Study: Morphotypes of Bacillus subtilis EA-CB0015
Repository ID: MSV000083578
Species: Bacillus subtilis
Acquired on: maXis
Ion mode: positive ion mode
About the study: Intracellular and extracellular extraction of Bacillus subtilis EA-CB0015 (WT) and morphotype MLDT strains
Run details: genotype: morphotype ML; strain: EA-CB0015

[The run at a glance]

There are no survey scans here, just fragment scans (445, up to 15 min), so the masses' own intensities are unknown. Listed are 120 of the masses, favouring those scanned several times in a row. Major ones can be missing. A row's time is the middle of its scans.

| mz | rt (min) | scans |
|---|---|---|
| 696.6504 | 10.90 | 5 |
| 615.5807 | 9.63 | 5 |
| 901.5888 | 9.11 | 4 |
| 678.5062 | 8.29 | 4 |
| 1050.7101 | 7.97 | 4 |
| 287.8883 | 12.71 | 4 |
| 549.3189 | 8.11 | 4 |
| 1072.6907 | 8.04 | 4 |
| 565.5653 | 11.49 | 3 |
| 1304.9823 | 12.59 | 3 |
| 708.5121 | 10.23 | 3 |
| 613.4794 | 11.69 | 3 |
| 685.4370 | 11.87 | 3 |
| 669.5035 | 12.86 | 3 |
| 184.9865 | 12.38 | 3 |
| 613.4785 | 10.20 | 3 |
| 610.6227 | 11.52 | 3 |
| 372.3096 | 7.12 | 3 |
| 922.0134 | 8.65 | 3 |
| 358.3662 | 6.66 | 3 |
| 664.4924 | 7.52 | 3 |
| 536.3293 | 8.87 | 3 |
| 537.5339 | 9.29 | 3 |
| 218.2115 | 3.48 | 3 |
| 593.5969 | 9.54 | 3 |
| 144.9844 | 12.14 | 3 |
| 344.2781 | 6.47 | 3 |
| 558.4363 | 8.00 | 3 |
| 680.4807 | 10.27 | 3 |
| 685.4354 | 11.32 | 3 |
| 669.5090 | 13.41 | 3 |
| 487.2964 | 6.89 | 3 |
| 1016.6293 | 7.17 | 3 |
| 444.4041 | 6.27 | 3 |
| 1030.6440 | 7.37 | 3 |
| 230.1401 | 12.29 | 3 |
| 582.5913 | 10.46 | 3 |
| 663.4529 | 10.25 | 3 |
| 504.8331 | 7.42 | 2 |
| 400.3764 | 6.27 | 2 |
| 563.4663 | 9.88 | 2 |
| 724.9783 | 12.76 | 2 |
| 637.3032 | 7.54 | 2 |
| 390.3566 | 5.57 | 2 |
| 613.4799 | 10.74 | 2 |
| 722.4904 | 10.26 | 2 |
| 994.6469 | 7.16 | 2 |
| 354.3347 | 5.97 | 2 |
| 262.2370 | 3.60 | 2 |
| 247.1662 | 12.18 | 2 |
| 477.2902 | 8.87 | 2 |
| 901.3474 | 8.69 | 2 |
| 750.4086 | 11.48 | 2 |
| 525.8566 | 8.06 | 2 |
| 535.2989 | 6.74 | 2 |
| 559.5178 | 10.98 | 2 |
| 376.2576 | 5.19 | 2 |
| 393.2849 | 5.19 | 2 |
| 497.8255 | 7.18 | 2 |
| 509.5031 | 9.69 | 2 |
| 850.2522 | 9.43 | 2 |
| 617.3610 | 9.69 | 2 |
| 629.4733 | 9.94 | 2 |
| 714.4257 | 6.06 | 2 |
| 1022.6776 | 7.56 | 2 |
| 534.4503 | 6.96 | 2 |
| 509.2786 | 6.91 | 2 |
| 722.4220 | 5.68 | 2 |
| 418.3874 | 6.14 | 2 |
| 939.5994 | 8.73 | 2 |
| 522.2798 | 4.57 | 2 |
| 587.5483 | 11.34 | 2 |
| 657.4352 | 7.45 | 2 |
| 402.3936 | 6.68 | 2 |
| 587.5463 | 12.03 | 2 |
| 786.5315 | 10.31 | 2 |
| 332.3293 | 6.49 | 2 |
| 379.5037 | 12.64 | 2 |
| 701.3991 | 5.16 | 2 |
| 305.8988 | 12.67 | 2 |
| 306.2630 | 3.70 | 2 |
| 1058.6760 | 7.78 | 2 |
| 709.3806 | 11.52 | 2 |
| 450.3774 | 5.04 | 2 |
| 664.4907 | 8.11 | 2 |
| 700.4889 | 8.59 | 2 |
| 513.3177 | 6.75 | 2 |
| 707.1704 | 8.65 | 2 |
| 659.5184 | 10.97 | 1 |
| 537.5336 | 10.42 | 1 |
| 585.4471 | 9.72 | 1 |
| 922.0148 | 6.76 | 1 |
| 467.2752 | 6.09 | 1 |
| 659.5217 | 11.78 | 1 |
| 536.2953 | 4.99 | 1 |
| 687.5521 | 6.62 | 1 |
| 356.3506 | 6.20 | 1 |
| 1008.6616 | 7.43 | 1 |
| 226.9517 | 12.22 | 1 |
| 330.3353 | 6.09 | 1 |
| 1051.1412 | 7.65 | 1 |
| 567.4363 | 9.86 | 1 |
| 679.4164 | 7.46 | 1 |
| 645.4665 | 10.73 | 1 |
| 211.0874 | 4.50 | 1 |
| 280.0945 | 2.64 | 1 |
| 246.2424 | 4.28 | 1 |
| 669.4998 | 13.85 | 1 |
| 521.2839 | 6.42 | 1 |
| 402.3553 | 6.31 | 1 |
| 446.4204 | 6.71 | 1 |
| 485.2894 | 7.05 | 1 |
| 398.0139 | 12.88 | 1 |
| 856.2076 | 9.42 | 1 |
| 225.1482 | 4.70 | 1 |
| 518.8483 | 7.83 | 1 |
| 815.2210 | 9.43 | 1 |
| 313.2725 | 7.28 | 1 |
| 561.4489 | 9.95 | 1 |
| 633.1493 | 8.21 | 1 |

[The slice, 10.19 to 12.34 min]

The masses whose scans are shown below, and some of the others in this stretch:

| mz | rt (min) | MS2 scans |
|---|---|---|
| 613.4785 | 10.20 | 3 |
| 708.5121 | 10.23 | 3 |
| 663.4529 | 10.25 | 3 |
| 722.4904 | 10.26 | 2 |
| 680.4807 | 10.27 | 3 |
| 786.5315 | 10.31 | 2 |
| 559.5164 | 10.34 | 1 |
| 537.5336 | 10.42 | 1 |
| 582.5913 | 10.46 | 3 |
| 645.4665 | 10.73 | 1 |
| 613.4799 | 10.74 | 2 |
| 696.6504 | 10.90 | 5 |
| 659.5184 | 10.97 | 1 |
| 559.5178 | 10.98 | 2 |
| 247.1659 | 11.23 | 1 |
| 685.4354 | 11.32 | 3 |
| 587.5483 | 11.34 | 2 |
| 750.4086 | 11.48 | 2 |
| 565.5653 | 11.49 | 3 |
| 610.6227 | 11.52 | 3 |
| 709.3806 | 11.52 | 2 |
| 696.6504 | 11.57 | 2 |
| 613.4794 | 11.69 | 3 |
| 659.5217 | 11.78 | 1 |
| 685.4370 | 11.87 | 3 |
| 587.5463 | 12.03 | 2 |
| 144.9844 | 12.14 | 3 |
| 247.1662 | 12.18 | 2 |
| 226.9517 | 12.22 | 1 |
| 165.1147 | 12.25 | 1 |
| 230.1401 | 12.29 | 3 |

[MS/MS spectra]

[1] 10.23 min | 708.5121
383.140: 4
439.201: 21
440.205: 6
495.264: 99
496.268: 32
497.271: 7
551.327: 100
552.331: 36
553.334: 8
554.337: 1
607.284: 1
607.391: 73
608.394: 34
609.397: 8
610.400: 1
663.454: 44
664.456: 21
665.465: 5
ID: Ranked ion formulas (unconfirmed): C37H75NO9P+ 0.09. Mass differences fit C2H7N to 663.454.

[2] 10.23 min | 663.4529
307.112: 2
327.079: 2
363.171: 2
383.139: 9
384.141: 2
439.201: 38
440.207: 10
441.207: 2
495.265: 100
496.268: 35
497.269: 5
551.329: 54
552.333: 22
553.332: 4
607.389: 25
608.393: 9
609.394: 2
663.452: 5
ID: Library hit: Tris(2,4-di-tert-butylphenyl)phosphate; C42H63O4P; [M+H]+; CC(C)(C)c1cc(C(C)(C)C)ccc1OP(=O)(Oc1ccc(C(C)(C)C)cc1C(C)(C)C)Oc1ccc(C(C)(C)C)cc1C(C)(C)C.
Fragment ions: 663.452 C42H64O4P+ (precursor); 607.389 C38H56O4P+ (loss of C4H8); 551.329 C34H48O4P+; 495.265 C30H40O4P+; 439.201 C26H32O4P+; 383.139 C22H24O4P+

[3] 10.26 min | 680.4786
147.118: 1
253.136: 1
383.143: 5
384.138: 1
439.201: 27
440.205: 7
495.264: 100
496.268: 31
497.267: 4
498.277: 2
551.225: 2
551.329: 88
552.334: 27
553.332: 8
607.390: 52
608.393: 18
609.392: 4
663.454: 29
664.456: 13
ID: Comes out with scan 2, and the two masses fit one molecule, C42H63O4P, as [M+H]+ there and [M+NH4]+ here. [M+NH4]+ of C42H63O4P, probably Tris(2,4-di-tert-butylphenyl)phosphate, CC(C)(C)c1ccc(OP(=O)(Oc2ccc(C(C)(C)C)cc2C(C)(C)C)Oc2ccc(C(C)(C)C)cc2C(C)(C)C)c(C(C)(C)C)c1. (p = 0.80).
Possible structures for C42H63O4P [M+NH4]+ (probability): Tris(2,4-di-tert-butylphenyl)phosphate, CC(C)(C)c1ccc(OP(=O)(Oc2ccc(C(C)(C)C)cc2C(C)(C)C)Oc2ccc(C(C)(C)C)cc2C(C)(C)C)c(C(C)(C)C)c1 0.80; none of these 0.20
Fragment ions: 663.454 C42H64O4P+ (loss of NH3); 607.390 C38H56O4P+ (loss of C4H11N); 551.329 C34H48O4P+; 495.264 C30H40O4P+; 439.201 C26H32O4P+; 383.143 C22H24O4P+

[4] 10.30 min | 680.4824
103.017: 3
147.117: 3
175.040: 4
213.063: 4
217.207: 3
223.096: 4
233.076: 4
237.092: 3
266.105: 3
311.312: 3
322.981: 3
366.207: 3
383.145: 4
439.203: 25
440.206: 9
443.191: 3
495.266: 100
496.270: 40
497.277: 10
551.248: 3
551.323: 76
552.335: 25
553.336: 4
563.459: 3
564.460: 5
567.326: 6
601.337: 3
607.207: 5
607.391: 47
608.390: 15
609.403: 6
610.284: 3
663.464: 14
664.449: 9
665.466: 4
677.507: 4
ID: Elutes with scan 2, and the two masses fit one molecule, C42H63O4P, as [M+H]+ there and [M+NH4]+ here. [M+NH4]+ of C42H63O4P, probably Tris(2,4-di-tert-butylphenyl)phosphate, CC(C)(C)c1ccc(OP(=O)(Oc2ccc(C(C)(C)C)cc2C(C)(C)C)Oc2ccc(C(C)(C)C)cc2C(C)(C)C)c(C(C)(C)C)c1. (p = 0.83).
Possible structures for C42H63O4P [M+NH4]+ (probability): Tris(2,4-di-tert-butylphenyl)phosphate, CC(C)(C)c1ccc(OP(=O)(Oc2ccc(C(C)(C)C)cc2C(C)(C)C)Oc2ccc(C(C)(C)C)cc2C(C)(C)C)c(C(C)(C)C)c1 0.83; none of these 0.17
Fragment ions: 664.449 C41H63NO4P+ (loss of CH4); 609.403 C38H58O4P+ (loss of C4H9N); 608.390 C37H55NO4P+ (loss of C5H12); 607.391 C38H56O4P+ (loss of C4H11N); 495.266 C30H40O4P+; 439.203 C26H32O4P+; 383.145 C22H24O4P+

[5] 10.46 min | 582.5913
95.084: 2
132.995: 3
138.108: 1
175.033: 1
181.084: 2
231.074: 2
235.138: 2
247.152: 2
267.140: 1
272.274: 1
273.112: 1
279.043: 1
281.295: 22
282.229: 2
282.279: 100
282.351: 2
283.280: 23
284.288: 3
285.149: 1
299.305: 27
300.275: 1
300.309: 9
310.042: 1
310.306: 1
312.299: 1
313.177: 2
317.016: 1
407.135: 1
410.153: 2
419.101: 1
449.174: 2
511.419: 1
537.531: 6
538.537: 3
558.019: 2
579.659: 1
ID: Best ion formula, uncertain: C36H76N3O2+. (p = 0.70).
Possible structures for C36H72N2O2 [M+NH4]+ (probability): N-[2-(hexadecanoylamino)ethyl]octadecanamide, CCCCCCCCCCCCCCCCCC(=O)NCCNC(=O)CCCCCCCCCCCCCCC 0.48; none of these 0.52
Fragment ions: 299.305 C18H39N2O+; 282.279 C18H36NO+; 281.295 C18H37N2+

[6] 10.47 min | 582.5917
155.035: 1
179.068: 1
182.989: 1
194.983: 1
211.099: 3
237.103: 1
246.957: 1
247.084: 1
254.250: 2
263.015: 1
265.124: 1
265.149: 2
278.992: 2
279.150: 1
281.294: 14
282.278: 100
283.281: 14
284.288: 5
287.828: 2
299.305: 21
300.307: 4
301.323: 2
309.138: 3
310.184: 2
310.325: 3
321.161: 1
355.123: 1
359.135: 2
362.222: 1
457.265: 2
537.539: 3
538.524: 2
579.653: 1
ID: Best ion formula, uncertain: C36H76N3O2+. (p = 0.51).
Possible structures for C36H72N2O2 [M+NH4]+ (probability): N-[2-(hexadecanoylamino)ethyl]octadecanamide, CCCCCCCCCCCCCCCCCC(=O)NCCNC(=O)CCCCCCCCCCCCCCC 0.43; none of these 0.57
Fragment ions: 299.305 C18H39N2O+; 282.278 C18H36NO+; 281.294 C18H37N2+

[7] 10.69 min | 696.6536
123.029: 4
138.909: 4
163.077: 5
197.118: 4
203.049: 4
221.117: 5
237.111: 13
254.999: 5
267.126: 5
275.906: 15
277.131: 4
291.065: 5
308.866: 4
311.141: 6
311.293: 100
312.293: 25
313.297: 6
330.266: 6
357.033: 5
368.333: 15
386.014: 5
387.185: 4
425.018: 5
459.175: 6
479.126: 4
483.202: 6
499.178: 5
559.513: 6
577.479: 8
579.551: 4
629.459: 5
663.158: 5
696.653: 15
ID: Best ion formula, uncertain: C43H86NO5+. A better scan would help confirm this. (p = 0.62).
Fragment ions: 696.653 C43H86NO5+ (precursor); 368.333 C26H42N+; 330.266 C18H36NO4+; 312.293 C19H38NO2+; 311.293 C20H39O2+; 221.117 C13H17O3+; 197.118 C11H17O3+; 123.029 C3H7O5+

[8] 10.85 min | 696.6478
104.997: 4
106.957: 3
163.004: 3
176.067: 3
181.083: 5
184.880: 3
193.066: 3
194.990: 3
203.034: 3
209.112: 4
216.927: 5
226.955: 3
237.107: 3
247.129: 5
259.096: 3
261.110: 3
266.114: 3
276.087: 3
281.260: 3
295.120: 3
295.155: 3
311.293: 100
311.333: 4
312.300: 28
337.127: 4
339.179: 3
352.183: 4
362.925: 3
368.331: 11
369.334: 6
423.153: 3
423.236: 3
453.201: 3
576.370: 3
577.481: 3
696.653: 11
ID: Best ion formula, uncertain: C43H86NO5+. (p = 0.60).
Fragment ions: 696.653 C43H86NO5+ (precursor); 369.334 C23H45O3+; 368.331 C26H42N+; 311.293 C20H39O2+

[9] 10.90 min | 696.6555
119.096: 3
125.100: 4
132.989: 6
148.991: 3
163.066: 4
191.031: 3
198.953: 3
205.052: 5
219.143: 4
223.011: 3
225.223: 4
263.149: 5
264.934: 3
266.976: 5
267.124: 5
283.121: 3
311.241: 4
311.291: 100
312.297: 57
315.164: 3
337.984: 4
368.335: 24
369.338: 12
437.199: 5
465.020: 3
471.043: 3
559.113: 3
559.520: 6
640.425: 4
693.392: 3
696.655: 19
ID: Best ion formula, uncertain: C43H86NO5+. A better scan would help confirm this.

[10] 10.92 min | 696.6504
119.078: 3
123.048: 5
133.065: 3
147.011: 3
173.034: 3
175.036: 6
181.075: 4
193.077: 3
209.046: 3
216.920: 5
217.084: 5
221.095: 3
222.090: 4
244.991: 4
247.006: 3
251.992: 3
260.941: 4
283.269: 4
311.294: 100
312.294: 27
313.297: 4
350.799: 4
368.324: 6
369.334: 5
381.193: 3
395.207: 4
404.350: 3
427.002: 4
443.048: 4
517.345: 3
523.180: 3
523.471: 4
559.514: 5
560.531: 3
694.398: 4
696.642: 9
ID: Best ion formula, uncertain: C43H86NO5+. (p = 0.82).
Possible structures for C43H86NO5 [M]+ (probability): 2-hydroxyethyl-methyl-bis(2-octadecanoyloxyethyl)azanium, CCCCCCCCCCCCCCCCCC(=O)OCC[N+](C)(CCO)CCOC(=O)CCCCCCCCCCCCCCCCC 0.14; none of these 0.86
Fragment ions: 311.294 C20H39O2+

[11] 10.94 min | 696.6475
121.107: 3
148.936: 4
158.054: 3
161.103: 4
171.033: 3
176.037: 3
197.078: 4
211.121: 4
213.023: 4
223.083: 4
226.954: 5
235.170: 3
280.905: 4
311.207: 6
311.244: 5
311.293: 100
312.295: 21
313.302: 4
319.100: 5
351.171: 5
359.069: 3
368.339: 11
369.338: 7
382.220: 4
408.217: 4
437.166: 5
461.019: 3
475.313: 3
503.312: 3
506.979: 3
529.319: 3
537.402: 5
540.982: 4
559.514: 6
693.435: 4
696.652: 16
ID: Best ion formula, uncertain: C43H86NO5+. (p = 0.59).
Fragment ions: 696.652 C43H86NO5+ (precursor); 369.338 C23H45O3+; 311.293 C20H39O2+

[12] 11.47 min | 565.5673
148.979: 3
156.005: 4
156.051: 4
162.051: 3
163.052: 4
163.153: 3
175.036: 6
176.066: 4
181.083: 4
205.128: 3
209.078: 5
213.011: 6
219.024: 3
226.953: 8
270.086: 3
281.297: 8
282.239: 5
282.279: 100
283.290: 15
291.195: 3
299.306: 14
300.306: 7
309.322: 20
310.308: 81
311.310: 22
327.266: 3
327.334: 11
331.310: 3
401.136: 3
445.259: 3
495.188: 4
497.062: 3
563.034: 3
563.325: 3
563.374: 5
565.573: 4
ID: Best ion formula, uncertain: C36H73N2O2+.

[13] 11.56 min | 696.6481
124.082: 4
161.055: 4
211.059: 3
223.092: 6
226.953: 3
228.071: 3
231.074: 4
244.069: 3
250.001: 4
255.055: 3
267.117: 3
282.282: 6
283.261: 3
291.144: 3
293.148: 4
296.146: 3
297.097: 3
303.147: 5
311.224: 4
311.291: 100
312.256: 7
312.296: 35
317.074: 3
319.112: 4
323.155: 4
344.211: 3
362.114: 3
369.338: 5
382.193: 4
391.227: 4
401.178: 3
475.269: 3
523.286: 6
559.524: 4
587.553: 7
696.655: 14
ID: Best ion formula, uncertain: C43H86NO5+. Much of the strong signal is not assigned to this ion.

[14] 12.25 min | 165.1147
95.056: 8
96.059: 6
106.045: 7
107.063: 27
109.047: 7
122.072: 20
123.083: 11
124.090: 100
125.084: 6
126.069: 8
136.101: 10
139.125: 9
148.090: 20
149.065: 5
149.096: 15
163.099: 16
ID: Ion formula C8H13N4+; adduct and structure open. A better scan would help confirm this. Much of the strong signal is not assigned to this ion.

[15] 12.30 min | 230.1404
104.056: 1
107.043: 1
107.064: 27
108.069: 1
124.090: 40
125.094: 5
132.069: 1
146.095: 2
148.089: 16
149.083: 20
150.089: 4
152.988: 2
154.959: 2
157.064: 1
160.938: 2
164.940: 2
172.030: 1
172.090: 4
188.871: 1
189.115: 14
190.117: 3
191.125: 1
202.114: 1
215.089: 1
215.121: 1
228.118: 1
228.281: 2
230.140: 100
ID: Ion formula C12H16N5+; adduct and structure open. A better scan would help confirm this.

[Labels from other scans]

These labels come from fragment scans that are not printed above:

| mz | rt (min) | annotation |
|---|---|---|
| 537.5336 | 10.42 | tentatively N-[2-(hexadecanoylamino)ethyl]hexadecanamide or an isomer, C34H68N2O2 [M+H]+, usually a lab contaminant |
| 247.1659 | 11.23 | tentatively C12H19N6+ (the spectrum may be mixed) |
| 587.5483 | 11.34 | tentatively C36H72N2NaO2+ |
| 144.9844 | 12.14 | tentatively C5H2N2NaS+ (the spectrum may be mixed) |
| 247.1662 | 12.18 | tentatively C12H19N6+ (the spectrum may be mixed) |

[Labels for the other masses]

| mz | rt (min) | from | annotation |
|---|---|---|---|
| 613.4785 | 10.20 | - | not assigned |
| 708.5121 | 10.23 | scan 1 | not assigned |
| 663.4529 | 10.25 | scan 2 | putatively Tris(2,4-di-tert-butylphenyl)phosphate, C42H63O4P [M+H]+, usually a lab contaminant |
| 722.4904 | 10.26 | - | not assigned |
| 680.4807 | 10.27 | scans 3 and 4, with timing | probably [M+NH4]+ of the molecule that gives 663.4529 (putatively Tris(2,4-di-tert-butylphenyl)phosphate), usually a lab contaminant |
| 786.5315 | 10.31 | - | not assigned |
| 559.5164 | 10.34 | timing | probably [M+Na]+ of the molecule that gives 537.5336 (tentatively N-[2-(hexadecanoylamino)ethyl]hexadecanamide or an isomer), usually a lab contaminant |
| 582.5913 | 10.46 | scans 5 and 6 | tentatively C36H76N3O2+ |
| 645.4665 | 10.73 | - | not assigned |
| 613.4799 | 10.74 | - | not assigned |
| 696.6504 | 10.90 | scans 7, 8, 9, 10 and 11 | tentatively C43H86NO5+ |
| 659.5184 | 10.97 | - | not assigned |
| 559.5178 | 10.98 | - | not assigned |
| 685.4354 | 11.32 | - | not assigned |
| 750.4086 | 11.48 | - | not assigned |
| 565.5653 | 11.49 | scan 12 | tentatively C36H73N2O2+ |
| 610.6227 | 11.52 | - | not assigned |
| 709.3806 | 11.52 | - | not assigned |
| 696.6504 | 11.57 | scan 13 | tentatively C43H86NO5+ (the spectrum may be mixed) |
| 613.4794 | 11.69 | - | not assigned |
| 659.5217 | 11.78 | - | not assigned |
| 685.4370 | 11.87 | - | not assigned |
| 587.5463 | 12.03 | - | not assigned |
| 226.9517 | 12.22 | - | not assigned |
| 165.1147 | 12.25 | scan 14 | probably C8H13N4+ (the spectrum may be mixed) |
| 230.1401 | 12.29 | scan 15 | probably C12H16N5+ |

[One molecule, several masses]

- At 10.25 min, 2 masses probably come from one molecule, putatively Tris(2,4-di-tert-butylphenyl)phosphate (C42H63O4P), usually a lab contaminant: 663.4529 [M+H]+ and 680.4807 [M+NH4]+.
- At 10.42 min, 2 masses probably come from one molecule, tentatively N-[2-(hexadecanoylamino)ethyl]hexadecanamide or an isomer (C34H68N2O2), usually a lab contaminant: 537.5336 [M+H]+ and 559.5164 [M+Na]+.